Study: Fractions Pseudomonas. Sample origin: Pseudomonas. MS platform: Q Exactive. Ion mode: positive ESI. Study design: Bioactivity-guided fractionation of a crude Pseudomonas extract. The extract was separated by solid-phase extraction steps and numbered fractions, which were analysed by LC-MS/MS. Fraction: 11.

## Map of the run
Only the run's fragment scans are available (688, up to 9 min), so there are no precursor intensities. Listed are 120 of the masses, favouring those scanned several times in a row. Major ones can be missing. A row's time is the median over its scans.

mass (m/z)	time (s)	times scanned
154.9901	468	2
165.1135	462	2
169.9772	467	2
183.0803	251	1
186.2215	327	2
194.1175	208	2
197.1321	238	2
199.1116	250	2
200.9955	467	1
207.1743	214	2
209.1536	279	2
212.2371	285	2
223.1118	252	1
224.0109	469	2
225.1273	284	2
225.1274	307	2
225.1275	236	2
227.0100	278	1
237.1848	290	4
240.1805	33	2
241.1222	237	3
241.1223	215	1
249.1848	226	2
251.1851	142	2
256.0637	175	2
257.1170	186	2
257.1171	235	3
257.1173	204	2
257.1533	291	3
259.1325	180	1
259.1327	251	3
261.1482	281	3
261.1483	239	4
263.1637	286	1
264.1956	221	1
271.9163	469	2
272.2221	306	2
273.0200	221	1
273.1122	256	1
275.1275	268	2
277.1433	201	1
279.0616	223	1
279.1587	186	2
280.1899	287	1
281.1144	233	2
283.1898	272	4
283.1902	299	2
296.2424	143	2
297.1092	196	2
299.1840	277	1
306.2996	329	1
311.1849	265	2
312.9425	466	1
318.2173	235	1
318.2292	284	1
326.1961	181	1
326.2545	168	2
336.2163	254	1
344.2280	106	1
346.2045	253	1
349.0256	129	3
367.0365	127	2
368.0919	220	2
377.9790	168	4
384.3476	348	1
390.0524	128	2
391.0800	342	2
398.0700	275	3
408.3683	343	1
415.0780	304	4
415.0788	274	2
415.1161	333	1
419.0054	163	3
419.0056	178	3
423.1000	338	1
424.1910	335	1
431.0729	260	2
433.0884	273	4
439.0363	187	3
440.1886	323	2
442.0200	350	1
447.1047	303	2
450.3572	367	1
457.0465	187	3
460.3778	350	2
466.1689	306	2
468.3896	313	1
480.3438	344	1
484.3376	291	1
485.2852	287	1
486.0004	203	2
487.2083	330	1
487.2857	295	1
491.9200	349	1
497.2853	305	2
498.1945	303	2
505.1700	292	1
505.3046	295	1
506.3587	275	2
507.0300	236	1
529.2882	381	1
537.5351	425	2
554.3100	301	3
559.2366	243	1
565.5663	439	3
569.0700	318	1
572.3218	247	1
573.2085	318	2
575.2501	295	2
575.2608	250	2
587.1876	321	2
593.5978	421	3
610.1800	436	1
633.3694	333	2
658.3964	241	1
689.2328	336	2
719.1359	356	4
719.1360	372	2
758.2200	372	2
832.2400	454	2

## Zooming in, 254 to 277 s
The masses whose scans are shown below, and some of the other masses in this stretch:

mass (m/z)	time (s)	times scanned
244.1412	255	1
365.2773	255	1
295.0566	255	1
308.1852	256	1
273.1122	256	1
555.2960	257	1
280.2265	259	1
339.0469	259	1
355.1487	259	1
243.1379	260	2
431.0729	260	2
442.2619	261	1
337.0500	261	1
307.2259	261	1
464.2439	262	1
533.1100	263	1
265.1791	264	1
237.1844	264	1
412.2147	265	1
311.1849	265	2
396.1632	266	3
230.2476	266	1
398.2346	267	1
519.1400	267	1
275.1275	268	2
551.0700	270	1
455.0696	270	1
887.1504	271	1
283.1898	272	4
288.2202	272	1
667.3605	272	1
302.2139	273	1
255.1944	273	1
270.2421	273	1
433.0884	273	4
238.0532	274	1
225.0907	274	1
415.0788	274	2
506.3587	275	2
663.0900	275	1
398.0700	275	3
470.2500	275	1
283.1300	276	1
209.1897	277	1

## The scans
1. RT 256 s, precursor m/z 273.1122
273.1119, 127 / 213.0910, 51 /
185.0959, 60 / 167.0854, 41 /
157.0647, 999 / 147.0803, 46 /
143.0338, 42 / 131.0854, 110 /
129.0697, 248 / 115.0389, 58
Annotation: The ion is C16H17O4+.
Peak assignments: 115.0389 = C5H7O3+; 129.0697 = C10H9+; 131.0854 = C10H11+; 143.0338 = C6H7O4+; 147.0803 = C10H11O+; 157.0647 = C11H9O+; 167.0854 = C13H11+; 185.0959 = C13H13O+ loss of C3H4O3; 213.0910 = C14H13O2+ loss of C2H4O2; 273.1119 = precursor

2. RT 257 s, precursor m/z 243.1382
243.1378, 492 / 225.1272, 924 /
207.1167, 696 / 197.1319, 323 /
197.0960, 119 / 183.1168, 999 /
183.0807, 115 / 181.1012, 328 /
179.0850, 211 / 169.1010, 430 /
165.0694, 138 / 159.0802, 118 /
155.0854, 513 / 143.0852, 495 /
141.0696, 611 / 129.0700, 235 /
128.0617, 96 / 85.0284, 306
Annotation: The ion is C16H19O2+.
Peak assignments: 85.0284 = C4H5O2+; 129.0700 = C10H9+; 141.0696 = C11H9+; 143.0852 = C11H11+; 155.0854 = C12H11+ loss of C4H8O2; 159.0802 = C11H11O+ loss of C5H8O; 165.0694 = C13H9+; 169.1010 = C13H13+ loss of C3H6O2; 179.0850 = C14H11+; 181.1012 = C14H13+ loss of C2H6O2; 183.0807 = C13H11O+ loss of C3H8O; 183.1168 = C14H15+ loss of C2H4O2; 197.0960 = C14H13O+ loss of C2H6O; 197.1319 = C15H17+ loss of CH2O2; 207.1167 = C16H15+ loss of 2 H2O; 225.1272 = C16H17O+ loss of H2O; 243.1378 = precursor

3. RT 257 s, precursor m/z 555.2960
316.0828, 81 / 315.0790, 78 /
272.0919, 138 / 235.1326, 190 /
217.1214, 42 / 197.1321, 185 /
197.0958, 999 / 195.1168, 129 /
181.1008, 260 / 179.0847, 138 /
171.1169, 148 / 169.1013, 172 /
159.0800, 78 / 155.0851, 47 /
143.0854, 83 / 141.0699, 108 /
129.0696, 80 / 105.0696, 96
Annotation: Best ion formula, uncertain: C32H43O8+.
Peak assignments: 105.0696 = C8H9+; 129.0696 = C10H9+; 141.0699 = C11H9+; 143.0854 = C11H11+; 155.0851 = C12H11+; 159.0800 = C11H11O+; 169.1013 = C13H13+; 171.1169 = C13H15+; 179.0847 = C14H11+; 181.1008 = C14H13+; 195.1168 = C15H15+; 197.0958 = C14H13O+; 197.1321 = C15H17+; 217.1214 = C14H17O2+; 235.1326 = C14H19O3+

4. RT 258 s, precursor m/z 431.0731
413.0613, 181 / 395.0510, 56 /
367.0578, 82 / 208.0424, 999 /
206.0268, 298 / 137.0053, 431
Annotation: Ion C20H19N2O5S2+, likely [M+H]+ of C20H18N2O5S2; structure open.
Peak assignments: 137.0053 = C7H5OS+; 206.0268 = C10H8NO2S+; 208.0424 = C10H10NO2S+; 367.0578 = C19H15N2O2S2+ loss of CH2O2 + H2O; 395.0510 = C20H15N2O3S2+ loss of 2 H2O; 413.0613 = C20H17N2O4S2+ loss of H2O

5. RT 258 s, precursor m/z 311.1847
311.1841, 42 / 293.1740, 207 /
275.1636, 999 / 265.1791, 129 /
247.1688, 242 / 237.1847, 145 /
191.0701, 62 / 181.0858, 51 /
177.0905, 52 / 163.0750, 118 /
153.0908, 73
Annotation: The ion is C17H27O5+.
Peak assignments: 153.0908 = C9H13O2+; 163.0750 = C10H11O2+; 177.0905 = C11H13O2+; 181.0858 = C10H13O3+; 237.1847 = C15H25O2+ loss of C2H2O3; 247.1688 = C16H23O2+ loss of CH2O2 + H2O; 265.1791 = C16H25O3+ loss of CH2O2; 275.1636 = C17H23O3+ loss of 2 H2O; 293.1740 = C17H25O4+ loss of H2O; 311.1841 = precursor

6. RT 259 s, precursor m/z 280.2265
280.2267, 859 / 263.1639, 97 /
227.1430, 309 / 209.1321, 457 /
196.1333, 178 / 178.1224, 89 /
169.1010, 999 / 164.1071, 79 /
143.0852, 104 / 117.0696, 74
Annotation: The ion is C17H30NO2+. This scan alone may not settle the call. Much of the strong signal is not assigned to this ion.

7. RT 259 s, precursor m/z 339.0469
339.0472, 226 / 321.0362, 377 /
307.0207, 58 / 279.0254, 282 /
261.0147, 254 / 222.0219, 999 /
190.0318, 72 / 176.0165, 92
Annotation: Ion C14H15N2O4S2+, likely [M+H]+ of C14H14N2O4S2; structure open. Class: Carboxylic acids and derivatives.
Ranked candidates for C14H14N2O4S2 [M+H]+: COC(=O)C(CS)NC(=O)c1csc(-c2ccccc2O)n1 (in silico), p=0.13; something else, p=0.87
Peak assignments: 176.0165 = C9H6NOS+; 190.0318 = C10H8NOS+; 222.0219 = C10H8NO3S+; 261.0147 = C12H9N2OS2+ loss of C2H6O3; 279.0254 = C12H11N2O2S2+ loss of C2H4O2; 307.0207 = C13H11N2O3S2+ loss of CH4O; 321.0362 = C14H13N2O3S2+ loss of H2O; 339.0472 = precursor

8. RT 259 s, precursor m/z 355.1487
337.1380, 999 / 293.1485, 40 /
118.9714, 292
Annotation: Precursor loses H2O to 337.1380. Ranked ion formulas (unconfirmed): C18H28O3PS+ 0.61. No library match.

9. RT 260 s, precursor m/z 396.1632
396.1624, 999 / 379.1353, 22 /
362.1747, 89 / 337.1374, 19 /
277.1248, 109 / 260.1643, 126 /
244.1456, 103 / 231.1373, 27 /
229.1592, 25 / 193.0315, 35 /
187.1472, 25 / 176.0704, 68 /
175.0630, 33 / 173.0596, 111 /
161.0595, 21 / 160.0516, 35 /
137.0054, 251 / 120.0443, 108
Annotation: Ion C23H26NO3S+, likely [M+H]+ of C23H25NO3S; structure open.
Peak assignments: 120.0443 = C7H6NO+; 137.0054 = C7H5OS+; 160.0516 = C10H8O2+•; 161.0595 = C10H9O2+; 173.0596 = C11H9O2+; 176.0704 = C10H10NO2+; 187.1472 = C14H19+; 193.0315 = C10H9O2S+; 229.1592 = C16H21O+; 231.1373 = C15H19O2+; 244.1456 = C16H20O2+•; 260.1643 = C16H22NO2+; 277.1248 = C16H21O2S+; 362.1747 = C23H24NO3+ loss of H2S; 379.1353 = C23H23O3S+ loss of NH3; 396.1624 = precursor

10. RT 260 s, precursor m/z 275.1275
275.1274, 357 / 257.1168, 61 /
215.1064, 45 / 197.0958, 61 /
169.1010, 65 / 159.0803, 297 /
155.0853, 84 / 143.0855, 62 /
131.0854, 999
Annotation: The ion is C16H19O4+.
Peak assignments: 131.0854 = C10H11+; 143.0855 = C11H11+; 155.0853 = C12H11+; 159.0803 = C11H11O+; 169.1010 = C13H13+; 197.0958 = C14H13O+ loss of C2H6O3; 215.1064 = C14H15O2+ loss of C2H4O2; 257.1168 = C16H17O3+ loss of H2O; 275.1274 = precursor

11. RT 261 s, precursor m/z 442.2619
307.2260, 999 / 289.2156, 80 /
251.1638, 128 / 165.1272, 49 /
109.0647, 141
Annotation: Ranked ion formulas (unconfirmed): C23H40NO5S+ 0.89. The first would be C23H39NO5S as [M+H]+. If C23H40NO5S+: assigned ions: 307.2260 C19H31O3+, 289.2156 C19H29O2+, 251.1638 C15H23O3+, 165.1272 C11H17O+, 109.0647 C7H9O+. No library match.

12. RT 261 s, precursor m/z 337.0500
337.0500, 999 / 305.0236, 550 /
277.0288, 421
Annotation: Precursor loses CH4O to 305.0236, C2H4O2 to 277.0288. Ranked ion formulas (unconfirmed): C16H15Cl2N2O2+ 0.49; C17H14NaO4S+ 0.09. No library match.

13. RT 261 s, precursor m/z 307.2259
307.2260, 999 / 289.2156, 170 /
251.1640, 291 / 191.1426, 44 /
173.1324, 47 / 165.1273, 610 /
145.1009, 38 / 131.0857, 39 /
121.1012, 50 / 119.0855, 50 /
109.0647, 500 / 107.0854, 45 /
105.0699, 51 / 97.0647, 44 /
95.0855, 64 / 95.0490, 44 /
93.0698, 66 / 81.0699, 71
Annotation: The ion is C19H31O3+.
Peak assignments: 81.0699 = C6H9+; 93.0698 = C7H9+; 95.0490 = C6H7O+; 95.0855 = C7H11+; 97.0647 = C6H9O+; 105.0699 = C8H9+; 107.0854 = C8H11+; 109.0647 = C7H9O+; 119.0855 = C9H11+; 121.1012 = C9H13+; 131.0857 = C10H11+; 145.1009 = C11H13+; 165.1273 = C11H17O+; 173.1324 = C13H17+; 191.1426 = C13H19O+; 251.1640 = C15H23O3+ loss of C4H8; 289.2156 = C19H29O2+ loss of H2O; 307.2260 = precursor

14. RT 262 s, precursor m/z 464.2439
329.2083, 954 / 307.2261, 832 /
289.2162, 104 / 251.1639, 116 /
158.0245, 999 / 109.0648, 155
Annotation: Small ions: 109.0648 C7H9O+. Ranked ion formulas (unconfirmed): C23H39NNaO5S+ 0.17. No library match.

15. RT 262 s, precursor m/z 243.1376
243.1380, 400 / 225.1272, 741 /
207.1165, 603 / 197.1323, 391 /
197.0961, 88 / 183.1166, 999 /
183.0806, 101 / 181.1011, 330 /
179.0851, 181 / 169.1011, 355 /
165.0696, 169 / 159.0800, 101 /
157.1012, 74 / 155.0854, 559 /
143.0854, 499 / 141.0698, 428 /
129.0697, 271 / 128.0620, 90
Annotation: The ion is C16H19O2+.
Ranked candidates: 6-[2-[(E)-3-hydroxybut-1-enyl]phenyl]hex-5-enoic acid, CC(O)C=Cc1ccccc1C=CCCCC(=O)O as [M+H-H2O]+, p=0.38; O=C1CCC2(O1)C1CCC2Cc2ccccc2C1 as [M+H]+, p=0.04; O=C(O)CCC1(O)C2CCC1Cc1ccccc1C2 as [M+H-H2O]+, p=0.03; something else, p=0.55
Peak assignments: 129.0697 = C10H9+; 141.0698 = C11H9+; 143.0854 = C11H11+; 155.0854 = C12H11+ loss of C4H8O2; 157.1012 = C12H13+ loss of C4H6O2; 159.0800 = C11H11O+ loss of C5H8O; 165.0696 = C13H9+; 169.1011 = C13H13+ loss of C3H6O2; 179.0851 = C14H11+; 181.1011 = C14H13+ loss of C2H6O2; 183.0806 = C13H11O+ loss of C3H8O; 183.1166 = C14H15+ loss of C2H4O2; 197.0961 = C14H13O+ loss of C2H6O; 197.1323 = C15H17+ loss of CH2O2; 207.1165 = C16H15+ loss of 2 H2O; 225.1272 = C16H17O+ loss of H2O; 243.1380 = precursor

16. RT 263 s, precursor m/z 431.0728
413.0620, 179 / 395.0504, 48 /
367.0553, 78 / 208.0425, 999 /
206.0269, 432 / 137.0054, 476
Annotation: Ion C20H19N2O5S2+, likely [M+H]+ of C20H18N2O5S2; structure open.
Peak assignments: 137.0054 = C7H5OS+; 206.0269 = C10H8NO2S+; 208.0425 = C10H10NO2S+; 367.0553 = C19H15N2O2S2+ loss of CH2O2 + H2O; 395.0504 = C20H15N2O3S2+ loss of 2 H2O; 413.0620 = C20H17N2O4S2+ loss of H2O

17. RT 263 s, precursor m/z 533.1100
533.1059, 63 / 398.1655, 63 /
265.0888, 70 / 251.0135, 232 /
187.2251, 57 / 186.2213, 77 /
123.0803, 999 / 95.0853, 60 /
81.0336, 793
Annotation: Ranked ion formulas (unconfirmed): C17H29N2O13S2+ 0.63. The first would be C17H28N2O13S2 as [M+H]+. If C17H29N2O13S2+: fragments: 398.1655 C15H28NO11+, 265.0888 C14H17O3S+, 251.0135 C6H7N2O9+, 123.0803 C8H11O+, 95.0853 C7H11+, 81.0336 C5H5O+. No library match.

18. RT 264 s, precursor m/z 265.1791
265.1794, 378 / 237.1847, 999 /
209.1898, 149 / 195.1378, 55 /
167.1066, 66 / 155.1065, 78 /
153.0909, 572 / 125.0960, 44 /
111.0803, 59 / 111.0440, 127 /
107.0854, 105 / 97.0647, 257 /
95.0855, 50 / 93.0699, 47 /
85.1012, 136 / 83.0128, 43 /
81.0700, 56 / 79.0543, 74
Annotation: The ion is C16H25O3+.
Peak assignments: 79.0543 = C6H7+; 81.0700 = C6H9+; 83.0128 = C4H3O2+; 85.1012 = C6H13+; 93.0699 = C7H9+; 95.0855 = C7H11+; 97.0647 = C6H9O+; 107.0854 = C8H11+; 111.0440 = C6H7O2+; 111.0803 = C7H11O+; 125.0960 = C8H13O+; 153.0909 = C9H13O2+; 155.1065 = C9H15O2+; 167.1066 = C10H15O2+ loss of C6H10O; 195.1378 = C12H19O2+ loss of C4H6O; 209.1898 = C14H25O+ loss of C2O2; 237.1847 = C15H25O2+ loss of CO; 265.1794 = precursor

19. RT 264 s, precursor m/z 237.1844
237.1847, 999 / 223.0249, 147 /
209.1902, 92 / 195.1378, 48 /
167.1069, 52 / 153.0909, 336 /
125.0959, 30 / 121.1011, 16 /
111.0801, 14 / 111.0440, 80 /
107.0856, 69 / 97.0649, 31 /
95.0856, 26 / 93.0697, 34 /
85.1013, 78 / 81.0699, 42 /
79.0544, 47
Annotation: Tentatively CCCCCCc1c(O)cc(CCC)cc1O (C15H24O2, [M+H]+).
Ranked candidates for C15H24O2 [M+H]+: CCCCCCc1c(O)cc(CCC)cc1O, p=0.57; 1-O-Hexyl-2,3,5-trimethylhydroquinone, CCCCCCOc1cc(C)c(O)c(C)c1C, p=0.15; 5-(4-methylpentyl)-2-propan-2-ylbenzene-1,3-diol, CC(C)CCCc1cc(O)c(C(C)C)c(O)c1, p=0.04; something else, p=0.24
Peak assignments: 79.0544 = C6H7+; 81.0699 = C6H9+; 85.1013 = C6H13+; 93.0697 = C7H9+; 95.0856 = C7H11+; 97.0649 = C6H9O+; 107.0856 = C8H11+; 111.0440 = C6H7O2+; 111.0801 = C7H11O+; 121.1011 = C9H13+; 125.0959 = C8H13O+; 153.0909 = C9H13O2+ loss of C6H12; 167.1069 = C10H15O2+ loss of C5H10; 195.1378 = C12H19O2+ loss of C3H6; 209.1902 = C14H25O+ loss of CO; 237.1847 = precursor

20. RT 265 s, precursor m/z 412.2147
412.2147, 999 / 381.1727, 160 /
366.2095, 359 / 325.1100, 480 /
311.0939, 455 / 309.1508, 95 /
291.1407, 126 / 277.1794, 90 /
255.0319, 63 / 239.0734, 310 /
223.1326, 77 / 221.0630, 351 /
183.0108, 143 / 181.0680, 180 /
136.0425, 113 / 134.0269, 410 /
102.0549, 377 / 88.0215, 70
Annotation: Ion C21H34NO5S+, likely [M+H]+ of C21H33NO5S; structure open. Class: Carboxylic acids and derivatives.
Peak assignments: 88.0215 = C3H6NS+; 102.0549 = C4H8NO2+; 134.0269 = C4H8NO2S+; 136.0425 = C4H10NO2S+; 181.0680 = C10H13OS+; 183.0108 = C8H7O3S+; 221.0630 = C12H13O2S+; 223.1326 = C13H19O3+; 239.0734 = C12H15O3S+; 255.0319 = C11H11O5S+; 277.1794 = C17H25O3+; 291.1407 = C17H23O2S+; 309.1508 = C17H25O3S+; 311.0939 = C15H19O5S+; 325.1100 = C16H21O5S+ loss of C5H13N; 366.2095 = C20H32NO3S+ loss of CH2O2; 381.1727 = C20H29O5S+ loss of CH5N; 412.2147 = precursor

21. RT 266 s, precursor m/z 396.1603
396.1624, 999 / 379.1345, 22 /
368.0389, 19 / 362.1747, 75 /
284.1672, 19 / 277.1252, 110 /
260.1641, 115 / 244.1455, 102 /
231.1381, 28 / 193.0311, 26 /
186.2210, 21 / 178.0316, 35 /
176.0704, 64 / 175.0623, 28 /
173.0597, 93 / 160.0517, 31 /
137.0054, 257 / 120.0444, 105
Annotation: Ion C23H26NO3S+, likely [M+H]+ of C23H25NO3S; structure open.
Peak assignments: 120.0444 = C7H6NO+; 137.0054 = C7H5OS+; 160.0517 = C10H8O2+•; 173.0597 = C11H9O2+; 176.0704 = C10H10NO2+; 178.0316 = C9H8NOS+; 193.0311 = C10H9O2S+; 231.1381 = C15H19O2+; 244.1455 = C16H20O2+•; 260.1641 = C16H22NO2+; 277.1252 = C16H21O2S+; 362.1747 = C23H24NO3+ loss of H2S; 379.1345 = C23H23O3S+ loss of NH3; 396.1624 = precursor

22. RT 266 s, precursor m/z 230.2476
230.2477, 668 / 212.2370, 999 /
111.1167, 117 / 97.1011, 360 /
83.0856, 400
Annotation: Ion C14H32NO+, likely [M+H]+ of C14H31NO; structure open.
Peak assignments: 83.0856 = C6H11+; 97.1011 = C7H13+; 111.1167 = C8H15+; 212.2370 = C14H30N+ loss of H2O; 230.2477 = precursor

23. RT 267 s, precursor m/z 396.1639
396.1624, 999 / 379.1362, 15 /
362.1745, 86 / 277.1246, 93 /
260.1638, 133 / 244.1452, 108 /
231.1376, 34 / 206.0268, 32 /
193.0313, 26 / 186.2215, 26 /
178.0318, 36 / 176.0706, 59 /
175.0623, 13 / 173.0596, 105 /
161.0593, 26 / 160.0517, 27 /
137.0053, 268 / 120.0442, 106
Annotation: Ion C23H26NO3S+, likely [M+H]+ of C23H25NO3S; structure open.
Peak assignments: 120.0442 = C7H6NO+; 137.0053 = C7H5OS+; 160.0517 = C10H8O2+•; 161.0593 = C10H9O2+; 173.0596 = C11H9O2+; 176.0706 = C10H10NO2+; 178.0318 = C9H8NOS+; 193.0313 = C10H9O2S+; 206.0268 = C10H8NO2S+; 231.1376 = C15H19O2+; 244.1452 = C16H20O2+•; 260.1638 = C16H22NO2+; 277.1246 = C16H21O2S+; 362.1745 = C23H24NO3+ loss of H2S; 379.1362 = C23H23O3S+ loss of NH3; 396.1624 = precursor

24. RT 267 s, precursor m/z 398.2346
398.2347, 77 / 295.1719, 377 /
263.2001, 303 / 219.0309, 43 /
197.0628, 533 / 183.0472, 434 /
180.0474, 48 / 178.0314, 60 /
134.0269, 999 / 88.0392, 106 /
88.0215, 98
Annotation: Ranked ion formulas (unconfirmed): C21H36NO4S+ 0.62. The first would be C21H35NO4S as [M+H]+. If C21H36NO4S+: assigned ions: 295.1719 C17H27O2S+, 263.2001 C17H27O2+, 197.0628 C10H13O2S+, 183.0472 C9H11O2S+, 180.0474 C9H10NOS+, 178.0314 C9H8NOS+, 134.0269 C4H8NO2S+, 88.0392 C3H6NO2+, 88.0215 C3H6NS+. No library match.

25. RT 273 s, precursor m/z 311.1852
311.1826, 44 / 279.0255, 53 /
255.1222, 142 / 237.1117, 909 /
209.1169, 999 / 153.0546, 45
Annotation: Ion C17H27O5+, likely [M+H]+ of C17H26O5; structure open.
Peak assignments: 153.0546 = C8H9O3+; 209.1169 = C12H17O3+; 237.1117 = C13H17O4+ loss of C4H10O; 255.1222 = C13H19O5+ loss of C4H8; 311.1826 = precursor

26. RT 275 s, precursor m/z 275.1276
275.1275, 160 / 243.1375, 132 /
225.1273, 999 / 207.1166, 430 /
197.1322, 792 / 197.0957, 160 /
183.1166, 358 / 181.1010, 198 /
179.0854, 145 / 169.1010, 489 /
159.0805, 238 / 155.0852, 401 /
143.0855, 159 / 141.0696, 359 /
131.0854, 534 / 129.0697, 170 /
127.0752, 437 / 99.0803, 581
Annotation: The ion is C16H19O4+.
Peak assignments: 99.0803 = C6H11O+; 127.0752 = C7H11O2+; 129.0697 = C10H9+; 131.0854 = C10H11+; 141.0696 = C11H9+; 143.0855 = C11H11+; 155.0852 = C12H11+; 159.0805 = C11H11O+; 169.1010 = C13H13+; 179.0854 = C14H11+; 181.1010 = C14H13+ loss of C2H6O4; 183.1166 = C14H15+ loss of C2H4O4; 197.0957 = C14H13O+ loss of C2H6O3; 197.1322 = C15H17+ loss of CH2O4; 275.1275 = precursor

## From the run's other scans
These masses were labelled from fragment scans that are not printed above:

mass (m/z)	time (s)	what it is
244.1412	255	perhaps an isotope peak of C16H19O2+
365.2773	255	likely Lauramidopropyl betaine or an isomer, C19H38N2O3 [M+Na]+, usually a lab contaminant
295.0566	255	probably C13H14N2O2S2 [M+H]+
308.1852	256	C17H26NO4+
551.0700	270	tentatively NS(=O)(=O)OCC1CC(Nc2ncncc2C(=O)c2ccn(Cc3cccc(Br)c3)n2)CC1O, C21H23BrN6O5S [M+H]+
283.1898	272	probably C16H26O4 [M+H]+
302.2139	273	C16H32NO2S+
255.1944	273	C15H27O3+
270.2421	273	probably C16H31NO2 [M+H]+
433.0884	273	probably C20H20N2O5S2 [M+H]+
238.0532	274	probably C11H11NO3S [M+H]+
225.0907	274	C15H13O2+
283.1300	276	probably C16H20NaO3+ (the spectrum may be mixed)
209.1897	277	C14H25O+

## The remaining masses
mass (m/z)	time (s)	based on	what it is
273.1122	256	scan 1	C16H17O4+
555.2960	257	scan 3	tentatively C32H43O8+
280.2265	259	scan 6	probably C17H30NO2+ (the spectrum may be mixed)
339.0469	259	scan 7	probably C14H14N2O4S2 [M+H]+
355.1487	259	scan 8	unassigned
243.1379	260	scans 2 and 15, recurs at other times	C16H19O2+ (perhaps background, or a peak's tail)
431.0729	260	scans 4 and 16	probably C20H18N2O5S2 [M+H]+
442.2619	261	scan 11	unassigned
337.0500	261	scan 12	unassigned
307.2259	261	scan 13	C19H31O3+
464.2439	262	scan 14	unassigned
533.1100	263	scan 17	unassigned
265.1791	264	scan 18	C16H25O3+
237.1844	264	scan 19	tentatively CCCCCCc1c(O)cc(CCC)cc1O, C15H24O2 [M+H]+
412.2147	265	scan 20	probably C21H33NO5S [M+H]+
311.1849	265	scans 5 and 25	probably C17H26O5 [M+H]+
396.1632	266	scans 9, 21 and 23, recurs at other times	probably C23H25NO3S [M+H]+ (perhaps background, or a peak's tail)
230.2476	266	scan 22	probably C14H31NO [M+H]+
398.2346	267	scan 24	unassigned
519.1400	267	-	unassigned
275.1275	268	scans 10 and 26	C16H19O4+
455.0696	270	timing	probably [M+Na]+ of the molecule that gives 433.0884 (C20H20N2O5S2)
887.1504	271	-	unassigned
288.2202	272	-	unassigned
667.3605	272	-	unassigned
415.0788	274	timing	probably [M+H-H2O]+ of the molecule that gives 433.0884 (C20H20N2O5S2)
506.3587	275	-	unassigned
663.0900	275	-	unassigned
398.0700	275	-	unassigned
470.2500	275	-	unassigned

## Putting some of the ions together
- At 273 s, 3 masses probably come from one molecule, C20H20N2O5S2: 433.0884 [M+H]+, 455.0696 [M+Na]+ and 415.0788 [M+H-H2O]+.